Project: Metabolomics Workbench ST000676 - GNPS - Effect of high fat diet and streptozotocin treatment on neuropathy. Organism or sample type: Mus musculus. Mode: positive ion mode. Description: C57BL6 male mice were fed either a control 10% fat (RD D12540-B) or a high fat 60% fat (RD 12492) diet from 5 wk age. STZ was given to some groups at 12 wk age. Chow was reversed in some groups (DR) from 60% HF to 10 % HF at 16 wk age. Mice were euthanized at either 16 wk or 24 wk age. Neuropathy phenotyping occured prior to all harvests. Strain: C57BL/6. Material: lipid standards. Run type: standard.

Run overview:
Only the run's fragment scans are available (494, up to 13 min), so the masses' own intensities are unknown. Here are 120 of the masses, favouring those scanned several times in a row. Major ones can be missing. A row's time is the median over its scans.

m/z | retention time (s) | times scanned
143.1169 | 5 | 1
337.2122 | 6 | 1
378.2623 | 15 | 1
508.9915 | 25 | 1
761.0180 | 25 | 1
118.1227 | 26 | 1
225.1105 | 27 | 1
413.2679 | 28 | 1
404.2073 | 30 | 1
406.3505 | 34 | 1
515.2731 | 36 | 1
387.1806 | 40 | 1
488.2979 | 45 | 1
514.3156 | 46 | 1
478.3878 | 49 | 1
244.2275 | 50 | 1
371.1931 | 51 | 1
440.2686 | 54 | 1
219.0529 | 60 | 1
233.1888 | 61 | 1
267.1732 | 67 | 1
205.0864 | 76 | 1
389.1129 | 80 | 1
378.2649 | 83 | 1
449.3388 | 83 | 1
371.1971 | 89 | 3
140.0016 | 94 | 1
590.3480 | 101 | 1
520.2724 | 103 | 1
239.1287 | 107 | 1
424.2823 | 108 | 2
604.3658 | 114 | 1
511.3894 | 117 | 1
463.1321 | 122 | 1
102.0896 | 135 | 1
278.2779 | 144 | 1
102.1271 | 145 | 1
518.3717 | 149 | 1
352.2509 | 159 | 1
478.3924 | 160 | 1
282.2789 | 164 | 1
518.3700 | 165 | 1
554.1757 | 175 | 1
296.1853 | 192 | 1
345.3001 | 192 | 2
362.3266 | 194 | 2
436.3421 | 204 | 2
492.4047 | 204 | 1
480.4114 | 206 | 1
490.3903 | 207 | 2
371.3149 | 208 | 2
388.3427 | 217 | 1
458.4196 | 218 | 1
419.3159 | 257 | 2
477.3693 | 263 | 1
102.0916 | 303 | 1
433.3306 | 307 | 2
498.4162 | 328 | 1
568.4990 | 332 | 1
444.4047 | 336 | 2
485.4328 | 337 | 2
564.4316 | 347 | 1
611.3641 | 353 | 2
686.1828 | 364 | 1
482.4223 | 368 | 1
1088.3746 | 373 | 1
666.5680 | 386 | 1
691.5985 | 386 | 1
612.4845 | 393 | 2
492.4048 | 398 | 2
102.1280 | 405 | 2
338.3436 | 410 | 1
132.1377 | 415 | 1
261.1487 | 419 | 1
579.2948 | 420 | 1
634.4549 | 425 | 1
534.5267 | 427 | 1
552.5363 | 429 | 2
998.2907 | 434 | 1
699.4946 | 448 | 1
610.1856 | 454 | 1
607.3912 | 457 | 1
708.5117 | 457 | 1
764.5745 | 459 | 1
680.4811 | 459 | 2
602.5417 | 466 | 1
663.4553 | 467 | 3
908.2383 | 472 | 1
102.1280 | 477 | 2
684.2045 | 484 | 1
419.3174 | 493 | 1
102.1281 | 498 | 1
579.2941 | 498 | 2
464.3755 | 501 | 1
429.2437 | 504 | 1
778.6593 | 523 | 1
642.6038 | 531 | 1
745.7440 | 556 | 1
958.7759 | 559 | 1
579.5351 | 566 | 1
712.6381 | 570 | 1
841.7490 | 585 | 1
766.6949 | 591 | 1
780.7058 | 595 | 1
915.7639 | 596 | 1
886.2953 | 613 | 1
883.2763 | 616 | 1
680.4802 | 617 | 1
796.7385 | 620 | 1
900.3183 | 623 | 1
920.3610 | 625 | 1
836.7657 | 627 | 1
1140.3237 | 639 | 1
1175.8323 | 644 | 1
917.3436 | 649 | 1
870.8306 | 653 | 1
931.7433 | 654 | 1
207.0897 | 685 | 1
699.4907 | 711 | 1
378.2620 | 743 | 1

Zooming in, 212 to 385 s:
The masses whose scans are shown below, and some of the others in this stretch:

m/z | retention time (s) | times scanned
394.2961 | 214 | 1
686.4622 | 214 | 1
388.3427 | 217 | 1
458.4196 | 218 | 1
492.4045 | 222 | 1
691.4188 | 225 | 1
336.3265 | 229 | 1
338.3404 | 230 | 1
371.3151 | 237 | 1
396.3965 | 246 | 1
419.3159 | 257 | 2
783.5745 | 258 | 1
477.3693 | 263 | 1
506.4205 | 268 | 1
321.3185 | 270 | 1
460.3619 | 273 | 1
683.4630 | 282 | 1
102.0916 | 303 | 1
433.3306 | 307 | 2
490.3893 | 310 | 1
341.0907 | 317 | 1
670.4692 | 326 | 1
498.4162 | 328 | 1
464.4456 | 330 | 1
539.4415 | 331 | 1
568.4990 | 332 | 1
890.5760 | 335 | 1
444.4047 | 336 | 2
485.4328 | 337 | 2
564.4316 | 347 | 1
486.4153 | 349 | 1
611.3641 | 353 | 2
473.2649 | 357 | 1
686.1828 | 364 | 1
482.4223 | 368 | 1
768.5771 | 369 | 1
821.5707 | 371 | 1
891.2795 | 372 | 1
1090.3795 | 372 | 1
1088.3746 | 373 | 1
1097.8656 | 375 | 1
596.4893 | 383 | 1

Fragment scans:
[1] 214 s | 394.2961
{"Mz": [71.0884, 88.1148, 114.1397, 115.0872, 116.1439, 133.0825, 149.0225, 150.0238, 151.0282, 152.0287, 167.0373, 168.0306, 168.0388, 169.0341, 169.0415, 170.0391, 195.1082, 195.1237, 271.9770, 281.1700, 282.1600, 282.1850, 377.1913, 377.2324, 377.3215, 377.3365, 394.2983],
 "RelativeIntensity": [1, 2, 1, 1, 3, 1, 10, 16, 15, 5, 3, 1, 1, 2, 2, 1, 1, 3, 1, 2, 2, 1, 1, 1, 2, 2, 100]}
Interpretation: Ion formula probably C23H40NO4+. Another ion of the same compound would help confirm this.

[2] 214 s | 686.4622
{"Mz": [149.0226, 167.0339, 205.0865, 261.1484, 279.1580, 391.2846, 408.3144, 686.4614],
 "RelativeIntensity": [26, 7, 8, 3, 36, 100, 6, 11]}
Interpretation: Ion formula probably C40H64NO8+. Another ion of the same compound would help confirm this.
Annotated peaks:
  149.0226 = C8H5O3+
  167.0339 = C8H7O4+
  205.0865 = C12H13O3+
  279.1580 = C16H23O4+
  391.2846 = C24H39O4+
  686.4614 = C40H64NO8+ (precursor)

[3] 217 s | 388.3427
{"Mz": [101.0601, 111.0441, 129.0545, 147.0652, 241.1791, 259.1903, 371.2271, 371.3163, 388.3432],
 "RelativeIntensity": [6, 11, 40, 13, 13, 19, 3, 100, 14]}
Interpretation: Composition C22H46NO4+; not identified further.
Annotated peaks:
  101.0601 = C5H9O2+
  111.0441 = C6H7O2+
  129.0545 = C6H9O3+
  147.0652 = C6H11O4+
  259.1903 = C14H27O4+
  371.3163 = C22H43O4+ (loss of NH3)
  388.3432 = C22H46NO4+ (precursor)

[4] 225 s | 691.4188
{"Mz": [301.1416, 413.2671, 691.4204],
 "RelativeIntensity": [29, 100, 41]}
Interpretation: Composition C40H60NaO8+; not identified further. A better scan would help confirm this.

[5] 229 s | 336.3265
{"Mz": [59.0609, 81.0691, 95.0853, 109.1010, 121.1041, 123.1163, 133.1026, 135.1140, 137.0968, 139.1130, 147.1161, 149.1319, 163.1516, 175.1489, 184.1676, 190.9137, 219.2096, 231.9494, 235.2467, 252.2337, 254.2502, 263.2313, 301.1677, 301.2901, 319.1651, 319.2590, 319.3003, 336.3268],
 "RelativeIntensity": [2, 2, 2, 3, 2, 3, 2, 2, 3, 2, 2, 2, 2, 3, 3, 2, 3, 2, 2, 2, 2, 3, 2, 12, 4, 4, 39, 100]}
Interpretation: Ion formula probably C22H42NO+.
Annotated peaks:
  81.0691 = C6H9+
  95.0853 = C7H11+
  109.1010 = C8H13+
  123.1163 = C9H15+
  137.0968 = C9H13O+
  139.1130 = C9H15O+
  147.1161 = C11H15+
  149.1319 = C11H17+
  175.1489 = C13H19+
  184.1676 = C11H22NO+
  219.2096 = C16H27+
  252.2337 = C16H30NO+ (loss of C6H12)
  301.2901 = C22H37+ (loss of H2O + NH3)
  319.3003 = C22H39O+ (loss of NH3)
  336.3268 = C22H42NO+ (precursor)

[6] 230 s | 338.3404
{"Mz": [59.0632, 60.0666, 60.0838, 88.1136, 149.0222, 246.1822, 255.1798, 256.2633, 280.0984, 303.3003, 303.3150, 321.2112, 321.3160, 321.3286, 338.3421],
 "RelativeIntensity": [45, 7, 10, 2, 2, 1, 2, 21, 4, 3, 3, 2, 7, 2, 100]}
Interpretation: Ion formula probably C22H44NO+. A better scan would help confirm this.

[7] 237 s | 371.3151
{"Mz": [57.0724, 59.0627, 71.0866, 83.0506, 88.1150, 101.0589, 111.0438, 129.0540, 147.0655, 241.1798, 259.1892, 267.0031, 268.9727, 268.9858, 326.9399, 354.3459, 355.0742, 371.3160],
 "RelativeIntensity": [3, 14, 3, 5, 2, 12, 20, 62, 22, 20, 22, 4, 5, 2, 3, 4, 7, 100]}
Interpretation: C22H42O4, [M+H]+: Di(2-ethylhexyl) adipate or an isomer (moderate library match). CCCCC(CC)COC(=O)CCCCC(=O)OCC(CC)CCCC.
Annotated peaks:
  71.0866 = C5H11+
  101.0589 = C5H9O2+
  111.0438 = C6H7O2+
  129.0540 = C6H9O3+
  147.0655 = C6H11O4+
  241.1798 = C14H25O3+
  259.1892 = C14H27O4+
  371.3160 = C22H43O4+ (precursor)

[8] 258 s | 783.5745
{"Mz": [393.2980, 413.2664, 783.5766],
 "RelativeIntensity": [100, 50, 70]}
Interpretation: Ion C46H80NaO8+, likely [M+Na]+ of C46H80O8; structure open.
Possible structures for C46H80O8 [M+Na]+ (probability):
  CC(CCC(=O)O)C1CCC2C3C(O)CC4CC(OC(=O)CCCCCCCCCCCCCCCCCCCCC(=O)O)CCC4(C)C3CC(O)C12C (in silico): 13%
  something else: 87%

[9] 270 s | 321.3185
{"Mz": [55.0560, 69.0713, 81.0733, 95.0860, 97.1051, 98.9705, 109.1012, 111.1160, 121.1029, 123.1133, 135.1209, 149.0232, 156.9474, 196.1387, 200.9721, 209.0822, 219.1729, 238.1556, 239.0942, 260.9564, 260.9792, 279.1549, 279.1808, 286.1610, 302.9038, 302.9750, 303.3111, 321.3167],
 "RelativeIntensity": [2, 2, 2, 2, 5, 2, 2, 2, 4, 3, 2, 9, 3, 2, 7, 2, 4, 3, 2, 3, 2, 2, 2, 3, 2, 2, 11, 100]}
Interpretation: Composition C22H41O+; not identified further. A better scan would help confirm this.

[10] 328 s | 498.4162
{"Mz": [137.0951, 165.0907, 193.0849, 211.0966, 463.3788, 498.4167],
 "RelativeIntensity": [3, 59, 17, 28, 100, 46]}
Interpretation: Composition C29H56NO5+; not identified further.
Annotated peaks:
  165.0907 = C10H13O2+
  193.0849 = C11H13O3+
  211.0966 = C11H15O4+
  463.3788 = C29H51O4+ (loss of H2O + NH3)
  498.4167 = C29H56NO5+ (precursor)

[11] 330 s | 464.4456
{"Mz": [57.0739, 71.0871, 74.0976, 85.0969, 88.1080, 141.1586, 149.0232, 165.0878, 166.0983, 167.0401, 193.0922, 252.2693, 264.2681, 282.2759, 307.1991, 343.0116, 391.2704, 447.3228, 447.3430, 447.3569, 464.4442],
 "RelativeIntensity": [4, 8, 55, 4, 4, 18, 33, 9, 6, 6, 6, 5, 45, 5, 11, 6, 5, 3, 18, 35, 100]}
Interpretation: Fragments are those of a ceramide. Mass fits Cer 18:1;O2/12:0, C30H59NO3, as [M+H-H2O]+. Double-bond positions are not determined.
Annotated peaks:
  74.0976 = C4H12N+
  252.2693 = C17H34N+
  264.2681 = C18H34N+
  282.2759 = C18H36NO+
  464.4442 = C30H58NO2+ (precursor)

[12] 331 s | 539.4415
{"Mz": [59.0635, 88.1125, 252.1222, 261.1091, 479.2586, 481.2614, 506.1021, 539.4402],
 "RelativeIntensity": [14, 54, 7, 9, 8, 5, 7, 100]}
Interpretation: Composition C31H59N2O5+; not identified further. Another ion of the same compound would help confirm this.
Annotated peaks:
  88.1125 = C5H14N+
  252.1222 = C13H18NO4+
  261.1091 = C15H17O4+
  539.4402 = C31H59N2O5+ (precursor)

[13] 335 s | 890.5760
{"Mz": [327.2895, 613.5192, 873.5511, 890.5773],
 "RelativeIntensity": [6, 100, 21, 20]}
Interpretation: Ion C46H85NO13P+, likely [M+NH4]+ of C46H81O13P; structure open.
Annotated peaks:
  327.2895 = C20H39O3+
  613.5192 = C40H69O4+
  873.5511 = C46H82O13P+ (loss of NH3)
  890.5773 = C46H85NO13P+ (precursor)

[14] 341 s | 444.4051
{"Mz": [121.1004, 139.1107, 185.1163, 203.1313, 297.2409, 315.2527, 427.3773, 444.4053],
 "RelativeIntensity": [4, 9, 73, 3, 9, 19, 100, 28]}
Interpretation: Composition C26H54NO4+; not identified further.
Annotated peaks:
  121.1004 = C9H13+
  139.1107 = C9H15O+
  185.1163 = C10H17O3+
  315.2527 = C18H35O4+
  427.3773 = C26H51O4+ (loss of NH3)
  444.4053 = C26H54NO4+ (precursor)

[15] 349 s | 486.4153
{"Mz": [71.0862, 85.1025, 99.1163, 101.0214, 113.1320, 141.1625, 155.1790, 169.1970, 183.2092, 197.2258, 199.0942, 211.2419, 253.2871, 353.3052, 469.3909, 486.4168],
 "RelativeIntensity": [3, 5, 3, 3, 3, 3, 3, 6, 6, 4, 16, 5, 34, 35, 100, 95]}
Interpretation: Ion C28H56NO5+, likely [M+NH4]+ of C28H52O5; structure open.
Annotated peaks:
  85.1025 = C6H13+
  183.2092 = C13H27+
  199.0942 = C10H15O4+
  211.2419 = C15H31+
  253.2871 = C18H37+
  353.3052 = C22H41O3+
  469.3909 = C28H53O5+ (loss of NH3)
  486.4168 = C28H56NO5+ (precursor)

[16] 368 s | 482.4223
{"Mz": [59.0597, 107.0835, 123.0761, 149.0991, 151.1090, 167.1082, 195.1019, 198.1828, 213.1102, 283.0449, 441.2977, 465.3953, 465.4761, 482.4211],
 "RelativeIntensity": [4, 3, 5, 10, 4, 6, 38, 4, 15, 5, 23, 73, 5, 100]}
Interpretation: Losses from the precursor: NH3 to 465.3953. Low-mass fragments fit 59.0597 C2H7N2+. Formula: undetermined. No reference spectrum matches.

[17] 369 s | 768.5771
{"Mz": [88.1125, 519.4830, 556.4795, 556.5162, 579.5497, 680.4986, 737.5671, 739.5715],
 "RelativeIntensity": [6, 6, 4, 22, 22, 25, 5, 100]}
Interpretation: Ion formula probably C40H83NO10P+. A better scan would help confirm this.
Annotated peaks:
  680.4986 = C39H71NO6P+

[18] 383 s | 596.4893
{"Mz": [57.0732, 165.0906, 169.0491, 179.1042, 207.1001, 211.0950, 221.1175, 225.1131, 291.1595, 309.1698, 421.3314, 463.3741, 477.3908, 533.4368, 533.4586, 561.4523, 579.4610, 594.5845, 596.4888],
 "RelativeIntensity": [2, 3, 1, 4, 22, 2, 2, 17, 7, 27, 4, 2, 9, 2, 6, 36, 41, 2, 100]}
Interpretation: Ion formula probably C35H66NO6+.
Annotated peaks:
  165.0906 = C10H13O2+
  207.1001 = C12H15O3+
  211.0950 = C11H15O4+
  221.1175 = C13H17O3+
  225.1131 = C12H17O4+
  291.1595 = C17H23O4+
  309.1698 = C17H25O5+
  421.3314 = C26H45O4+
  463.3741 = C29H51O4+
  477.3908 = C30H53O4+
  533.4586 = C34H61O4+ (loss of CH5NO2)
  561.4523 = C35H61O5+ (loss of H2O + NH3)
  579.4610 = C35H63O6+ (loss of NH3)
  596.4888 = C35H66NO6+ (precursor)

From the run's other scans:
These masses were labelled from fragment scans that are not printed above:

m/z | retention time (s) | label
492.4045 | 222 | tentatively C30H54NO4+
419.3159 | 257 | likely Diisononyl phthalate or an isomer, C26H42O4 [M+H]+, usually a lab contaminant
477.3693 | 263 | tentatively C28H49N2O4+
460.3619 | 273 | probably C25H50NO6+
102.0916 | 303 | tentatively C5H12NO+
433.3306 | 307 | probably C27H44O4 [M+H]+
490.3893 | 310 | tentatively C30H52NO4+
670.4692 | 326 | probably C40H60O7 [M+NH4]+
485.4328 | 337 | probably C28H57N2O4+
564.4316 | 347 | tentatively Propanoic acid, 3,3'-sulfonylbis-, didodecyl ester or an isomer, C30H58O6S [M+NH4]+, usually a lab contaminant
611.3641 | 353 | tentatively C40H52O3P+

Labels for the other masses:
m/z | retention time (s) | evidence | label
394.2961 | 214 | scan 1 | tentatively C23H40NO4+
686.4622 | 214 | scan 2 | tentatively C40H64NO8+
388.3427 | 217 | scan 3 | C22H46NO4+
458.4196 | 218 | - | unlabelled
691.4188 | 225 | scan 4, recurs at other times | probably C40H60NaO8+ (perhaps background, or a peak's tail)
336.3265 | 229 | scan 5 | tentatively C22H42NO+
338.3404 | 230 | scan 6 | tentatively C22H44NO+
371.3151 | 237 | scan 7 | tentatively Di(2-ethylhexyl) adipate or an isomer, C22H42O4 [M+H]+, usually a lab contaminant
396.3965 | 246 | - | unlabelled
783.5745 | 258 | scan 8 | probably C46H80O8 [M+Na]+
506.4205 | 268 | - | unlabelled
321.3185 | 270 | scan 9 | probably C22H41O+
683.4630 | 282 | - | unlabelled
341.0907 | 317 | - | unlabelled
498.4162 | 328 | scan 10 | C29H56NO5+
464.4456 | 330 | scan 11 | Cer 18:1;O2/12:0, C30H59NO3 [M+H-H2O]+
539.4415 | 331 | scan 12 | probably C31H59N2O5+
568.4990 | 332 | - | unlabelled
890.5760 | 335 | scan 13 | probably C46H81O13P [M+NH4]+
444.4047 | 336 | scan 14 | C26H54NO4+
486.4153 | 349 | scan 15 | probably C28H52O5 [M+NH4]+
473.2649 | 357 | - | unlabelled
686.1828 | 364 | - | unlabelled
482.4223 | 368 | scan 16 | unlabelled
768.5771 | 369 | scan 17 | tentatively C40H83NO10P+
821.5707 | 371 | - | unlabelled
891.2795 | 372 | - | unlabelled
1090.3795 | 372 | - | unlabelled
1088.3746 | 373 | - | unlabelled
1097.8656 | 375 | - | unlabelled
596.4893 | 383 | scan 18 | tentatively C35H66NO6+